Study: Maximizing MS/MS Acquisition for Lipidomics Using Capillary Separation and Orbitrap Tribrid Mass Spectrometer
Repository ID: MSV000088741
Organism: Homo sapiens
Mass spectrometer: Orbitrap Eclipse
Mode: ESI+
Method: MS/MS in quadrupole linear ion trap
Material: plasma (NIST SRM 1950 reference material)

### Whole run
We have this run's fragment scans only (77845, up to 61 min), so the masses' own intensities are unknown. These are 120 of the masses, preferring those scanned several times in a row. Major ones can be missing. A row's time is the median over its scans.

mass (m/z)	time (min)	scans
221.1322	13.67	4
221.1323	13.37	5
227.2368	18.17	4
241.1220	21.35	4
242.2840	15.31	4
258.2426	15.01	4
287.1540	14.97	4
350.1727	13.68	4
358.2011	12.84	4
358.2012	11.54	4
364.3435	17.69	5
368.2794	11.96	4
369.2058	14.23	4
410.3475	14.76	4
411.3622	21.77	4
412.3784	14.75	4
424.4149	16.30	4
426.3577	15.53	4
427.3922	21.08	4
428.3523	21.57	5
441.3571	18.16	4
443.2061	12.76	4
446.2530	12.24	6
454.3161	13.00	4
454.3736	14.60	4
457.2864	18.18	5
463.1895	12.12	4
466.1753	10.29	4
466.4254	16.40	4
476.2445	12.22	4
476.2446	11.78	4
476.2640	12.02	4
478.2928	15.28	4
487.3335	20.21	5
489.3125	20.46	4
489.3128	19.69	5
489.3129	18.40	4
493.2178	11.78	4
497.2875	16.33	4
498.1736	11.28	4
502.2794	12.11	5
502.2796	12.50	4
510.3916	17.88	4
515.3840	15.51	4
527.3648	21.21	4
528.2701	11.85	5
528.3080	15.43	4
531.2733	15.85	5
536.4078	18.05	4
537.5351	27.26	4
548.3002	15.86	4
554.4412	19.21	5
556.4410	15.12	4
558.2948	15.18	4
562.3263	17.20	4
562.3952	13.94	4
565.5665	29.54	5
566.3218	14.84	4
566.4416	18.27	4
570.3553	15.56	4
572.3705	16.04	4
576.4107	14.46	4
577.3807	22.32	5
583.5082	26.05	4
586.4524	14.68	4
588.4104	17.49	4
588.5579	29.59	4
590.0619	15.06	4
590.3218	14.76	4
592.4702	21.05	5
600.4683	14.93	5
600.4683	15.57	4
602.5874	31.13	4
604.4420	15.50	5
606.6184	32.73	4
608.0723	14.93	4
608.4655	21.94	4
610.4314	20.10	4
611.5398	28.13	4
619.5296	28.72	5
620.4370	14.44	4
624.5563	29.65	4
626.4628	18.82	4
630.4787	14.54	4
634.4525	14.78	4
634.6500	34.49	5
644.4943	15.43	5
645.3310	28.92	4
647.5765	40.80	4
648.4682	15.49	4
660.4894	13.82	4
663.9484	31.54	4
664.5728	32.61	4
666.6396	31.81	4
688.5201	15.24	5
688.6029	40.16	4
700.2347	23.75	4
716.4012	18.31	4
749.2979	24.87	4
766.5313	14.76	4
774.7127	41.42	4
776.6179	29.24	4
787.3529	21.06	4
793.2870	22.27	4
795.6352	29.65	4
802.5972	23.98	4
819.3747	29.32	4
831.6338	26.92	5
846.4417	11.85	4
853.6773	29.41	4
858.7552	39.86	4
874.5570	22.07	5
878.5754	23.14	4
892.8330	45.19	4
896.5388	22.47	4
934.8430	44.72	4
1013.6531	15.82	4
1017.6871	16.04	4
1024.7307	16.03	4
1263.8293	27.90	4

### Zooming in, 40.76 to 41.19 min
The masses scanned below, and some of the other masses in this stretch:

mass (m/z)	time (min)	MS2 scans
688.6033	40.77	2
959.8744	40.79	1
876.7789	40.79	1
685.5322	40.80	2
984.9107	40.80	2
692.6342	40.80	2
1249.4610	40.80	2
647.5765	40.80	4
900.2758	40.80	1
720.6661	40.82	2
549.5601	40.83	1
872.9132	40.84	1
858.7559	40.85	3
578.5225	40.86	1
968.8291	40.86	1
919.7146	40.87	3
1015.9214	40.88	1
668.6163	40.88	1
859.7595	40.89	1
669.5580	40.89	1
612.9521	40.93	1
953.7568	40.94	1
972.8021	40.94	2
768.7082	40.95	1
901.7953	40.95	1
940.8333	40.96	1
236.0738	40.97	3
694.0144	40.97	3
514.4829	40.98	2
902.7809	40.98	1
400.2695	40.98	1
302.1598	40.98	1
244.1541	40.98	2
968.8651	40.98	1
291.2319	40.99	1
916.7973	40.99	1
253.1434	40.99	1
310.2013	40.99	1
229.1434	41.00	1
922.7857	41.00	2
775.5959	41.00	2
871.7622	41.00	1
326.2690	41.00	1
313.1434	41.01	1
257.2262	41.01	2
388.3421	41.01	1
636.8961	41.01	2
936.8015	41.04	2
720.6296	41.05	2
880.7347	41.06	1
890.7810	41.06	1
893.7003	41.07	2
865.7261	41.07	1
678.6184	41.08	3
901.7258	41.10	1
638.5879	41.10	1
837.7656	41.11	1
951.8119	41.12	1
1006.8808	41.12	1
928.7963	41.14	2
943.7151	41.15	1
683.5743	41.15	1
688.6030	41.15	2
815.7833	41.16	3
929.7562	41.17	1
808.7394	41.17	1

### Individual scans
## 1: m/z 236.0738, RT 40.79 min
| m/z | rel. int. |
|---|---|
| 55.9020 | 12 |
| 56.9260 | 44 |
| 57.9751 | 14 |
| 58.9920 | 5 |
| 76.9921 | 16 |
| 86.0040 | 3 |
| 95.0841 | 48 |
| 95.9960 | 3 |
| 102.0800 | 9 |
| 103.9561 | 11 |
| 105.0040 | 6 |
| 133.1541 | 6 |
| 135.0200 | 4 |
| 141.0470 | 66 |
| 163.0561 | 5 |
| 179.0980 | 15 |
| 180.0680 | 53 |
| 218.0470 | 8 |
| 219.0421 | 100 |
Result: Ion formula probably C12H14NO2S+. A better scan would help confirm this. Much of the strong signal is not assigned to this ion.

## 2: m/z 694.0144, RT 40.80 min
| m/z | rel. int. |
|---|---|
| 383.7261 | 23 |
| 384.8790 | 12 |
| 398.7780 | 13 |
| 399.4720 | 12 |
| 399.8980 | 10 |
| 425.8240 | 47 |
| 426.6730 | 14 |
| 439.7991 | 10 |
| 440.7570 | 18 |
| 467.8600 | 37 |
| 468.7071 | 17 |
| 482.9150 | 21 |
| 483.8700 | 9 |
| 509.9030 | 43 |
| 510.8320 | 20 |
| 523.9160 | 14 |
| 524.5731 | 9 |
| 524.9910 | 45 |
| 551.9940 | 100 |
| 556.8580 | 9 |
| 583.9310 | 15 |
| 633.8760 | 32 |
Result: Reads as inorganic or metal-containing ion.

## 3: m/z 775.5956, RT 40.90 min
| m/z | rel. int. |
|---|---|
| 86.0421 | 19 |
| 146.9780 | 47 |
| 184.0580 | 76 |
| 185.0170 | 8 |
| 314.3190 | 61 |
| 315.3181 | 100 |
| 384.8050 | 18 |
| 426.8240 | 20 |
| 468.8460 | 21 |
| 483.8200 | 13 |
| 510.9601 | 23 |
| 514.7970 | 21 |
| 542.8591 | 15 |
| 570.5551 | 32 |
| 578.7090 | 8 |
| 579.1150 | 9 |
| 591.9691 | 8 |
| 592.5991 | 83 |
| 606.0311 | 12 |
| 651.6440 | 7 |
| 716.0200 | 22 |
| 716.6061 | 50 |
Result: Ion formula probably C42H84N2O8P+.

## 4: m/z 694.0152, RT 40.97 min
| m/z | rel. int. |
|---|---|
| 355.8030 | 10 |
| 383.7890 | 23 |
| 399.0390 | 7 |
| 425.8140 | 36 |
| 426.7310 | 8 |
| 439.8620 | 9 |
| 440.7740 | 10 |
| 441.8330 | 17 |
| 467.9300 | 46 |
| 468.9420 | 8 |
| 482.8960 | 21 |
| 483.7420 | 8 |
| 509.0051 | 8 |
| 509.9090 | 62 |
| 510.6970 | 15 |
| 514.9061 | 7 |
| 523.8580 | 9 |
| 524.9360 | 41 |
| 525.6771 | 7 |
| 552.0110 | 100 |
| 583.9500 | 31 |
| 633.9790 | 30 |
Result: Reads as inorganic or metal-containing ion.

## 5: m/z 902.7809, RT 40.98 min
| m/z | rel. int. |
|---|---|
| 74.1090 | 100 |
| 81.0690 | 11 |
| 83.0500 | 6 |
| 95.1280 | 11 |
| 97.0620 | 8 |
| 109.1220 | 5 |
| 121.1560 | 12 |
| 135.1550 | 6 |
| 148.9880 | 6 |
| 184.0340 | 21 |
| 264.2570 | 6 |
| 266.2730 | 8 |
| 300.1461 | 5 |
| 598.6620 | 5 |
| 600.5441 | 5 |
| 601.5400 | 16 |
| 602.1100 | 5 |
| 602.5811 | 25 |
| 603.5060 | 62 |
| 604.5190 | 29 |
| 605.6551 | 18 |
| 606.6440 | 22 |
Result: Ion formula probably C56H104NO7+. Another ion of the same compound would help confirm this.

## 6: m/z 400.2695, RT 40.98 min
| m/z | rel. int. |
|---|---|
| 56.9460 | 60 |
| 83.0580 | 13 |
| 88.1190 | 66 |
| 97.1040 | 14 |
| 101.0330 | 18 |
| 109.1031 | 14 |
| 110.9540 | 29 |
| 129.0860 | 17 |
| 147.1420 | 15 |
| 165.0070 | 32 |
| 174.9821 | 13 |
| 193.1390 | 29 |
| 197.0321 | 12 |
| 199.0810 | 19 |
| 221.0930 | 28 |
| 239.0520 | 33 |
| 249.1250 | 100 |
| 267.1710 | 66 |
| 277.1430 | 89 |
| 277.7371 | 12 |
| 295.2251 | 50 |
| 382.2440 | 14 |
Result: Ion formula probably C21H38NO6+. A better scan would help confirm this. Much of the strong signal is not assigned to this ion.

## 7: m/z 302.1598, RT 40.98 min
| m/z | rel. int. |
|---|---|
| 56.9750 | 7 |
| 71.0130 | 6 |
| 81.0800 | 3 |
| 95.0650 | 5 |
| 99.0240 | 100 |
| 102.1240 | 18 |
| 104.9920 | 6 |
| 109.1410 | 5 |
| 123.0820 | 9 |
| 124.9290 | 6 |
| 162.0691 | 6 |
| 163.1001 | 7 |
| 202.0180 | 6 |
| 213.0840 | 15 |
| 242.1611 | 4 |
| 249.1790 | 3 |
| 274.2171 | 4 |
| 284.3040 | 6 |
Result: Composition C14H24NO6+; not identified further. A better scan would help confirm this.

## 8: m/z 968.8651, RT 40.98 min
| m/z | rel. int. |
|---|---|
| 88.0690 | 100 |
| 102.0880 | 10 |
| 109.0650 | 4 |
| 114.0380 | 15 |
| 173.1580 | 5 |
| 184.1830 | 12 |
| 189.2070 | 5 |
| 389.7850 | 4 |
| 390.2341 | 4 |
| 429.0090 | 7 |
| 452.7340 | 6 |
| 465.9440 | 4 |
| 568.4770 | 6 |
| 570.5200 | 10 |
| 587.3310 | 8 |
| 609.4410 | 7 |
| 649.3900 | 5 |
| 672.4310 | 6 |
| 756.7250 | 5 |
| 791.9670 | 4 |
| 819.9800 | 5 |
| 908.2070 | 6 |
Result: Ion formula probably C62H114NO6+. Much of the strong signal is not assigned to this ion.

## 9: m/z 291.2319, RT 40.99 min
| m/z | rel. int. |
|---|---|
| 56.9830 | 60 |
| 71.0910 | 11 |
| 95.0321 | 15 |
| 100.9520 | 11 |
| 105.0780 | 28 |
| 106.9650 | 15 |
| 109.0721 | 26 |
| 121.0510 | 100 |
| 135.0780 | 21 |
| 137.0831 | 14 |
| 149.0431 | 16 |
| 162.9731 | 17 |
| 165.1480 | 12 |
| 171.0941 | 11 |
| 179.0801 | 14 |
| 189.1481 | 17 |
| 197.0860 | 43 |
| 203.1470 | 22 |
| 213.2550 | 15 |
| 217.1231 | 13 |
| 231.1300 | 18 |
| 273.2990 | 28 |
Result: Ion formula probably C19H31O2+. Much of the strong signal is not assigned to this ion.

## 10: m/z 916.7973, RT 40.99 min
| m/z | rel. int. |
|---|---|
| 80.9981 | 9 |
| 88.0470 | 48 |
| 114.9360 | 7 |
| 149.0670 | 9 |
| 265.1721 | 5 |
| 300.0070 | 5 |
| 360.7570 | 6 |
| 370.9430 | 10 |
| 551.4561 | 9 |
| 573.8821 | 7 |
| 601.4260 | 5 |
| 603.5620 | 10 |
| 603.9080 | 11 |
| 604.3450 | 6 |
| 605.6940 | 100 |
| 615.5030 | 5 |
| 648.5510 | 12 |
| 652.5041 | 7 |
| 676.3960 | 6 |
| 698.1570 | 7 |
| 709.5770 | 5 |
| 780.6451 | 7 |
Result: Tentatively CCCCCCCCCCCCCCCCCCCCCC(=O)OCC1OC(OC2CCC3(C)C(=CCC4C3CCC3(C)C(C(C)CCC(CC)C(C)C)CCC43)C2)C(O)C(O)C1O or a related isomer (C57H102O7, [M+NH4]+).
Assigned peaks:
605.6940 = C43H89+

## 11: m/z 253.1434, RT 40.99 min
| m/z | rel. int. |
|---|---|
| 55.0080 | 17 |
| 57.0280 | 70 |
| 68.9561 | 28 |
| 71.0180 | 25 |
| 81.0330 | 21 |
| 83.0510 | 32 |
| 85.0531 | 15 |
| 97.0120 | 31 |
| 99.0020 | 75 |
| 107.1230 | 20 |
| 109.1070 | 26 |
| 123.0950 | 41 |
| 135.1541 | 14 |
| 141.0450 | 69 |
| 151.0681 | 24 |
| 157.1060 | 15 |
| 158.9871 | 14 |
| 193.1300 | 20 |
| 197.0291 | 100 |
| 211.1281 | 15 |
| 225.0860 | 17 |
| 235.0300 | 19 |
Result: No confident match or formula.

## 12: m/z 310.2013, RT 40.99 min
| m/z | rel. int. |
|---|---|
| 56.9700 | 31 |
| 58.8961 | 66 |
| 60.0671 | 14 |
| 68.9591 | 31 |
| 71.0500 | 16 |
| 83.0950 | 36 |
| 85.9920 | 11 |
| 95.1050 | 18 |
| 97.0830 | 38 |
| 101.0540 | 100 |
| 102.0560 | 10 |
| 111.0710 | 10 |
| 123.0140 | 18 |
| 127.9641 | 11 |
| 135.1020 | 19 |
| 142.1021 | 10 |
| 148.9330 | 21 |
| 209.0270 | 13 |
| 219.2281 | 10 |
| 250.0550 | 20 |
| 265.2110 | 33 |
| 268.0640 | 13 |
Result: Ion formula probably C17H28NO4+. Much of the strong signal is not assigned to this ion.

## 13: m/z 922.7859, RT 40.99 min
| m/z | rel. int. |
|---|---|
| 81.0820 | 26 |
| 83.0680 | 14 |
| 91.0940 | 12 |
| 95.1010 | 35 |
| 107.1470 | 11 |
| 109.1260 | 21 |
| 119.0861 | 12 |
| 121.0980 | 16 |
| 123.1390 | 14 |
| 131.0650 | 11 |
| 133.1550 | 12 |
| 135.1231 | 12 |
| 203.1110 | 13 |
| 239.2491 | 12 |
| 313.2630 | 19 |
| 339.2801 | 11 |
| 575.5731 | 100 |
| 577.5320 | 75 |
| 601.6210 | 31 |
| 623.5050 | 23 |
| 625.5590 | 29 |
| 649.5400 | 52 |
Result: C59H104NO6+; most likely C59H100O6 as [M+NH4]+. No structure assigned.

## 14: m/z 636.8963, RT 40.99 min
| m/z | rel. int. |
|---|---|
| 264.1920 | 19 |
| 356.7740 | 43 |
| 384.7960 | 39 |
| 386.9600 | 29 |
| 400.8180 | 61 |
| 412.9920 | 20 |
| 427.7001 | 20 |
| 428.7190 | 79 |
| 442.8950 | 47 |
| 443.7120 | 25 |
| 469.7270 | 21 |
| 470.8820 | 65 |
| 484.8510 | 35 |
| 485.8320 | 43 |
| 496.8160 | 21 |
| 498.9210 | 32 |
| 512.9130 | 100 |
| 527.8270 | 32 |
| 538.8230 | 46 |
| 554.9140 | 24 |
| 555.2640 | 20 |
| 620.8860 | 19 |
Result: Reads as inorganic or metal-containing ion.

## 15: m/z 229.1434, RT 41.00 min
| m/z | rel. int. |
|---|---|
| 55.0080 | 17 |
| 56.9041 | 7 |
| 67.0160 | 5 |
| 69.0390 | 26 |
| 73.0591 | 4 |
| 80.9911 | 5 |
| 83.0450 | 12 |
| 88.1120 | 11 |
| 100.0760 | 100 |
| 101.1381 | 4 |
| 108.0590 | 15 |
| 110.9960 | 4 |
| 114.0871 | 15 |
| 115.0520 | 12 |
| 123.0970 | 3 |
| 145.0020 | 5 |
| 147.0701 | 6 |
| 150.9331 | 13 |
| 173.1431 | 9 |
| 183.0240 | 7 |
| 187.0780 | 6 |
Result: Ion formula probably C12H21O4+. Another ion of the same compound would help confirm this. Much of the strong signal is not assigned to this ion.

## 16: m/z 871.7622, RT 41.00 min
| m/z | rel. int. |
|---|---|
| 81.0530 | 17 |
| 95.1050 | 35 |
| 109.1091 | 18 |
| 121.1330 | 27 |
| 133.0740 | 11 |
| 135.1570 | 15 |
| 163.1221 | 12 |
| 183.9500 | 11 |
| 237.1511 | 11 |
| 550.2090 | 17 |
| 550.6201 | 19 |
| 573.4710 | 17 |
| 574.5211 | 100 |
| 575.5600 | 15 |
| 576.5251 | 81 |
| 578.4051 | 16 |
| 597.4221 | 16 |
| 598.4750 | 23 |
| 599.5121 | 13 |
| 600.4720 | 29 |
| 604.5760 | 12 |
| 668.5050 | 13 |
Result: No confident match or formula.

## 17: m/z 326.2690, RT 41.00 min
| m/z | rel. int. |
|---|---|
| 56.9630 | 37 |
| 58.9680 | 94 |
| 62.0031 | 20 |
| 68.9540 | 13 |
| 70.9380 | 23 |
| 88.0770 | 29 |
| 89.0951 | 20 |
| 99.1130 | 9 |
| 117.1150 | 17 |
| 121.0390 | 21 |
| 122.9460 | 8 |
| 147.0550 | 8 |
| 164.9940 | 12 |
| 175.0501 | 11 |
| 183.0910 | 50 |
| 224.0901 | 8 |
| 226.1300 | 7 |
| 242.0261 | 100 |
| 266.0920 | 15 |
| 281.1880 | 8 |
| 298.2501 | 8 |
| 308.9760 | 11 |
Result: Ion formula probably C19H36NO3+. Much of the strong signal is not assigned to this ion.

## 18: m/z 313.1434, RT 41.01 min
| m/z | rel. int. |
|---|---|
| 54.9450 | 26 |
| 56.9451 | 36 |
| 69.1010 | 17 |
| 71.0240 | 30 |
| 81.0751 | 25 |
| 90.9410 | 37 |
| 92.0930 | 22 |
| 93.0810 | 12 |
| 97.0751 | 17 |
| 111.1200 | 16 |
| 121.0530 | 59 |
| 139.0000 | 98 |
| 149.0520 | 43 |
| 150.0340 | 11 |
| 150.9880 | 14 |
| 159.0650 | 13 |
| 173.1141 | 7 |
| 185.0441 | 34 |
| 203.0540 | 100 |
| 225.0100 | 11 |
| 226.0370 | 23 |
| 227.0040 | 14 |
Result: Unknown.

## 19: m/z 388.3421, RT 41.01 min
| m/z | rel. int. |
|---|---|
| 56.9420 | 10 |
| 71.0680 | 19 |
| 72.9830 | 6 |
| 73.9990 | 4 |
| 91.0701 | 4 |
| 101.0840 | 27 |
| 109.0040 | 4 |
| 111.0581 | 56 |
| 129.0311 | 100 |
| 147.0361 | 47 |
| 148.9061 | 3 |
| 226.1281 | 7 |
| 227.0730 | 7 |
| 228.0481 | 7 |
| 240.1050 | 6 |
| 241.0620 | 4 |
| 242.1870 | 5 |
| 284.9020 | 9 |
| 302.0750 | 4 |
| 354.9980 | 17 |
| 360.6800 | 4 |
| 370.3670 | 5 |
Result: Ion formula probably C22H46NO4+. Much of the strong signal is not assigned to this ion.

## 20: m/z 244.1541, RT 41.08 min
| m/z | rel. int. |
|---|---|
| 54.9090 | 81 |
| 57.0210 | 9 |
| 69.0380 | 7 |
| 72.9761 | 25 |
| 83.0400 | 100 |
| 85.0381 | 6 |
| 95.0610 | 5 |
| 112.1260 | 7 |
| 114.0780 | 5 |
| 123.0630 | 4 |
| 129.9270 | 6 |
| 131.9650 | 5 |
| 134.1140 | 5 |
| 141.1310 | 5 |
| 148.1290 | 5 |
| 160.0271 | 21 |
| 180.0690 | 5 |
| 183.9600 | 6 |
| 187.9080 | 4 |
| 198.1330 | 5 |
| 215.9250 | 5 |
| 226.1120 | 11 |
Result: Ion formula probably C12H22NO4+. A better scan would help confirm this. Much of the strong signal is not assigned to this ion.

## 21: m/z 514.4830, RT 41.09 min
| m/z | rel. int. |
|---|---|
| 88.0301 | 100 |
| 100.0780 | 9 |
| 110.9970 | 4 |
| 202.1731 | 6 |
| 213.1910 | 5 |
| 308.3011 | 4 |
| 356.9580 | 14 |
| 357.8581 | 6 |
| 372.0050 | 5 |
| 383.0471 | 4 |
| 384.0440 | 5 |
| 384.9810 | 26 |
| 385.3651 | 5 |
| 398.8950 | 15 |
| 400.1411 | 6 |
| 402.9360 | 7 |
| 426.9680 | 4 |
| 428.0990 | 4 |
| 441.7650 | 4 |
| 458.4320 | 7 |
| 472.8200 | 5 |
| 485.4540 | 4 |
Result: Ion formula probably C31H64NO4+.
Assigned peaks:
88.0301 = C7H4+•
385.3651 = C24H49O3+

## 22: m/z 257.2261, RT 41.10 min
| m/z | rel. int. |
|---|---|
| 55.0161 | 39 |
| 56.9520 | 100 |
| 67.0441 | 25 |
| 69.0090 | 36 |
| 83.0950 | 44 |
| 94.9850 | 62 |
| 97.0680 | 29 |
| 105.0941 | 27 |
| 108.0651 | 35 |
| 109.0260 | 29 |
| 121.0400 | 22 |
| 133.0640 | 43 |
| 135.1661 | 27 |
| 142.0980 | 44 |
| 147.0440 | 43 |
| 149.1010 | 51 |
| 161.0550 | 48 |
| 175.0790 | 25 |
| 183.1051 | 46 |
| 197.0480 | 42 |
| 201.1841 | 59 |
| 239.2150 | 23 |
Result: Mass differences fit H2O to 239.2150.

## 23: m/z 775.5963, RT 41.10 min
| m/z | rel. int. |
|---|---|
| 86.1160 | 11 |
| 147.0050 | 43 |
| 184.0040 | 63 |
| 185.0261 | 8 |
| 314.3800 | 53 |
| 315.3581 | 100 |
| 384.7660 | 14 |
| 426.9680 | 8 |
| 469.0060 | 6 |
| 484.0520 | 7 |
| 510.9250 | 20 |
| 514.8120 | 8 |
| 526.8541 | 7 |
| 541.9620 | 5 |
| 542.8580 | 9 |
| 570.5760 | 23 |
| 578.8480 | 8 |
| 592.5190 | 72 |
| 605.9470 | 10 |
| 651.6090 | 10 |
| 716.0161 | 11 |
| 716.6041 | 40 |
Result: Ion formula probably C42H84N2O8P+.

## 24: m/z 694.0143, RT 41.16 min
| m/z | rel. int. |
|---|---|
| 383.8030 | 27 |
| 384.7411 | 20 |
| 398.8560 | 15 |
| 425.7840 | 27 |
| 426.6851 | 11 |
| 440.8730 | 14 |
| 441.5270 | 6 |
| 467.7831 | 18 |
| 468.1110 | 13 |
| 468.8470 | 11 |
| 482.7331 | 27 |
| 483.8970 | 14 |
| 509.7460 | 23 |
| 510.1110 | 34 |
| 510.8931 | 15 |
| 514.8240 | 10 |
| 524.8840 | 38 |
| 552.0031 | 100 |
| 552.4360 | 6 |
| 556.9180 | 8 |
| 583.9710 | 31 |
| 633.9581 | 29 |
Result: Reads as inorganic or metal-containing ion.

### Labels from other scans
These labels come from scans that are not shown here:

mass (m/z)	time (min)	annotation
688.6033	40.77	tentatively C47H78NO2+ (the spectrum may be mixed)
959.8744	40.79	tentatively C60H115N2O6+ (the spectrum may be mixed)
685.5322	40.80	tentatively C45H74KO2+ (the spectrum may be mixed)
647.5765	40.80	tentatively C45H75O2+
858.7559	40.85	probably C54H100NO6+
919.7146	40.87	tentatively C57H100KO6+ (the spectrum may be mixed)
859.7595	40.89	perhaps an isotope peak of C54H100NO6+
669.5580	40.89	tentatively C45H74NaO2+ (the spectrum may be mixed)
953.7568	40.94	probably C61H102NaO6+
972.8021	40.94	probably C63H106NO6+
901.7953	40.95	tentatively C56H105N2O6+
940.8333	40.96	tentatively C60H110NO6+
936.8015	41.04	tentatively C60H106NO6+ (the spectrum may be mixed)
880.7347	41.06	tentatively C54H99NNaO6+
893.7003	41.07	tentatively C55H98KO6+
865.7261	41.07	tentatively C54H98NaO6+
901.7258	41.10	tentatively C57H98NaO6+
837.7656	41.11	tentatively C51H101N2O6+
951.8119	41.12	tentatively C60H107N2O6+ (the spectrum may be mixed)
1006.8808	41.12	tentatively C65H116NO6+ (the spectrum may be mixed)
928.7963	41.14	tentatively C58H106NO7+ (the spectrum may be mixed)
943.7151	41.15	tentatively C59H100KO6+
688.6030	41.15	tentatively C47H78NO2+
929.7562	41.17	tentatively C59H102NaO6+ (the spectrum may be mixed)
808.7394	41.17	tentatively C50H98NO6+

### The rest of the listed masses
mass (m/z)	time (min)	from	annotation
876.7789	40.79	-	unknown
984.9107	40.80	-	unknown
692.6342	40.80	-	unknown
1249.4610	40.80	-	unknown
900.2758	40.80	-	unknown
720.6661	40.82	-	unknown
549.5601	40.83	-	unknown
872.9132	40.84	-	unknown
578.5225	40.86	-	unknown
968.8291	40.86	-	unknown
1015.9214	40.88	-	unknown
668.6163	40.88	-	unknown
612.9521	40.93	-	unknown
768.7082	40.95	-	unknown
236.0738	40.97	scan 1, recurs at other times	tentatively C12H14NO2S+ (the spectrum may be mixed) (perhaps background, or a peak's tail)
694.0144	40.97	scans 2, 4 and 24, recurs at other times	probably an inorganic or metal-containing ion (perhaps background, or a peak's tail)
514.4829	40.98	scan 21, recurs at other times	tentatively C31H64NO4+ (perhaps background, or a peak's tail)
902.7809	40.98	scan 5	tentatively C56H104NO7+
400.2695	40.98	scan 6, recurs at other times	tentatively C21H38NO6+ (the spectrum may be mixed) (perhaps background, or a peak's tail)
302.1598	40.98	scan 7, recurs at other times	probably C14H24NO6+ (perhaps background, or a peak's tail)
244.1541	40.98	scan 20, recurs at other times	tentatively C12H22NO4+ (the spectrum may be mixed) (perhaps background, or a peak's tail)
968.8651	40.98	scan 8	tentatively C62H114NO6+ (the spectrum may be mixed)
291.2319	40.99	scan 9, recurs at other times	tentatively C19H31O2+ (the spectrum may be mixed) (perhaps background, or a peak's tail)
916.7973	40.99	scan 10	tentatively CCCCCCCCCCCCCCCCCCCCCC(=O)OCC1OC(OC2CCC3(C)C(=CCC4C3CCC3(C)C(C(C)CCC(CC)C(C)C)CCC43)C2)C(O)C(O)C1O or an isomer, C57H102O7 [M+NH4]+
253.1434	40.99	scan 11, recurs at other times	unknown (perhaps background, or a peak's tail)
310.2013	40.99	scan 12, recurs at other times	tentatively C17H28NO4+ (the spectrum may be mixed) (perhaps background, or a peak's tail)
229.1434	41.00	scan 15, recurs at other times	tentatively C12H21O4+ (the spectrum may be mixed) (perhaps background, or a peak's tail)
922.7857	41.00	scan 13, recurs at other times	probably C59H100O6 [M+NH4]+ (perhaps background, or a peak's tail)
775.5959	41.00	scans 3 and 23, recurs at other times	tentatively C42H84N2O8P+ (perhaps background, or a peak's tail)
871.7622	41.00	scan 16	unknown
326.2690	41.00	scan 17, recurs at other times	tentatively C19H36NO3+ (the spectrum may be mixed) (perhaps background, or a peak's tail)
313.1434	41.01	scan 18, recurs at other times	unknown (perhaps background, or a peak's tail)
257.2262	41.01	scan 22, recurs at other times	unknown (perhaps background, or a peak's tail)
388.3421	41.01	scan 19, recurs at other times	tentatively C22H46NO4+ (the spectrum may be mixed) (perhaps background, or a peak's tail)
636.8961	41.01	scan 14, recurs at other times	probably an inorganic or metal-containing ion (perhaps background, or a peak's tail)
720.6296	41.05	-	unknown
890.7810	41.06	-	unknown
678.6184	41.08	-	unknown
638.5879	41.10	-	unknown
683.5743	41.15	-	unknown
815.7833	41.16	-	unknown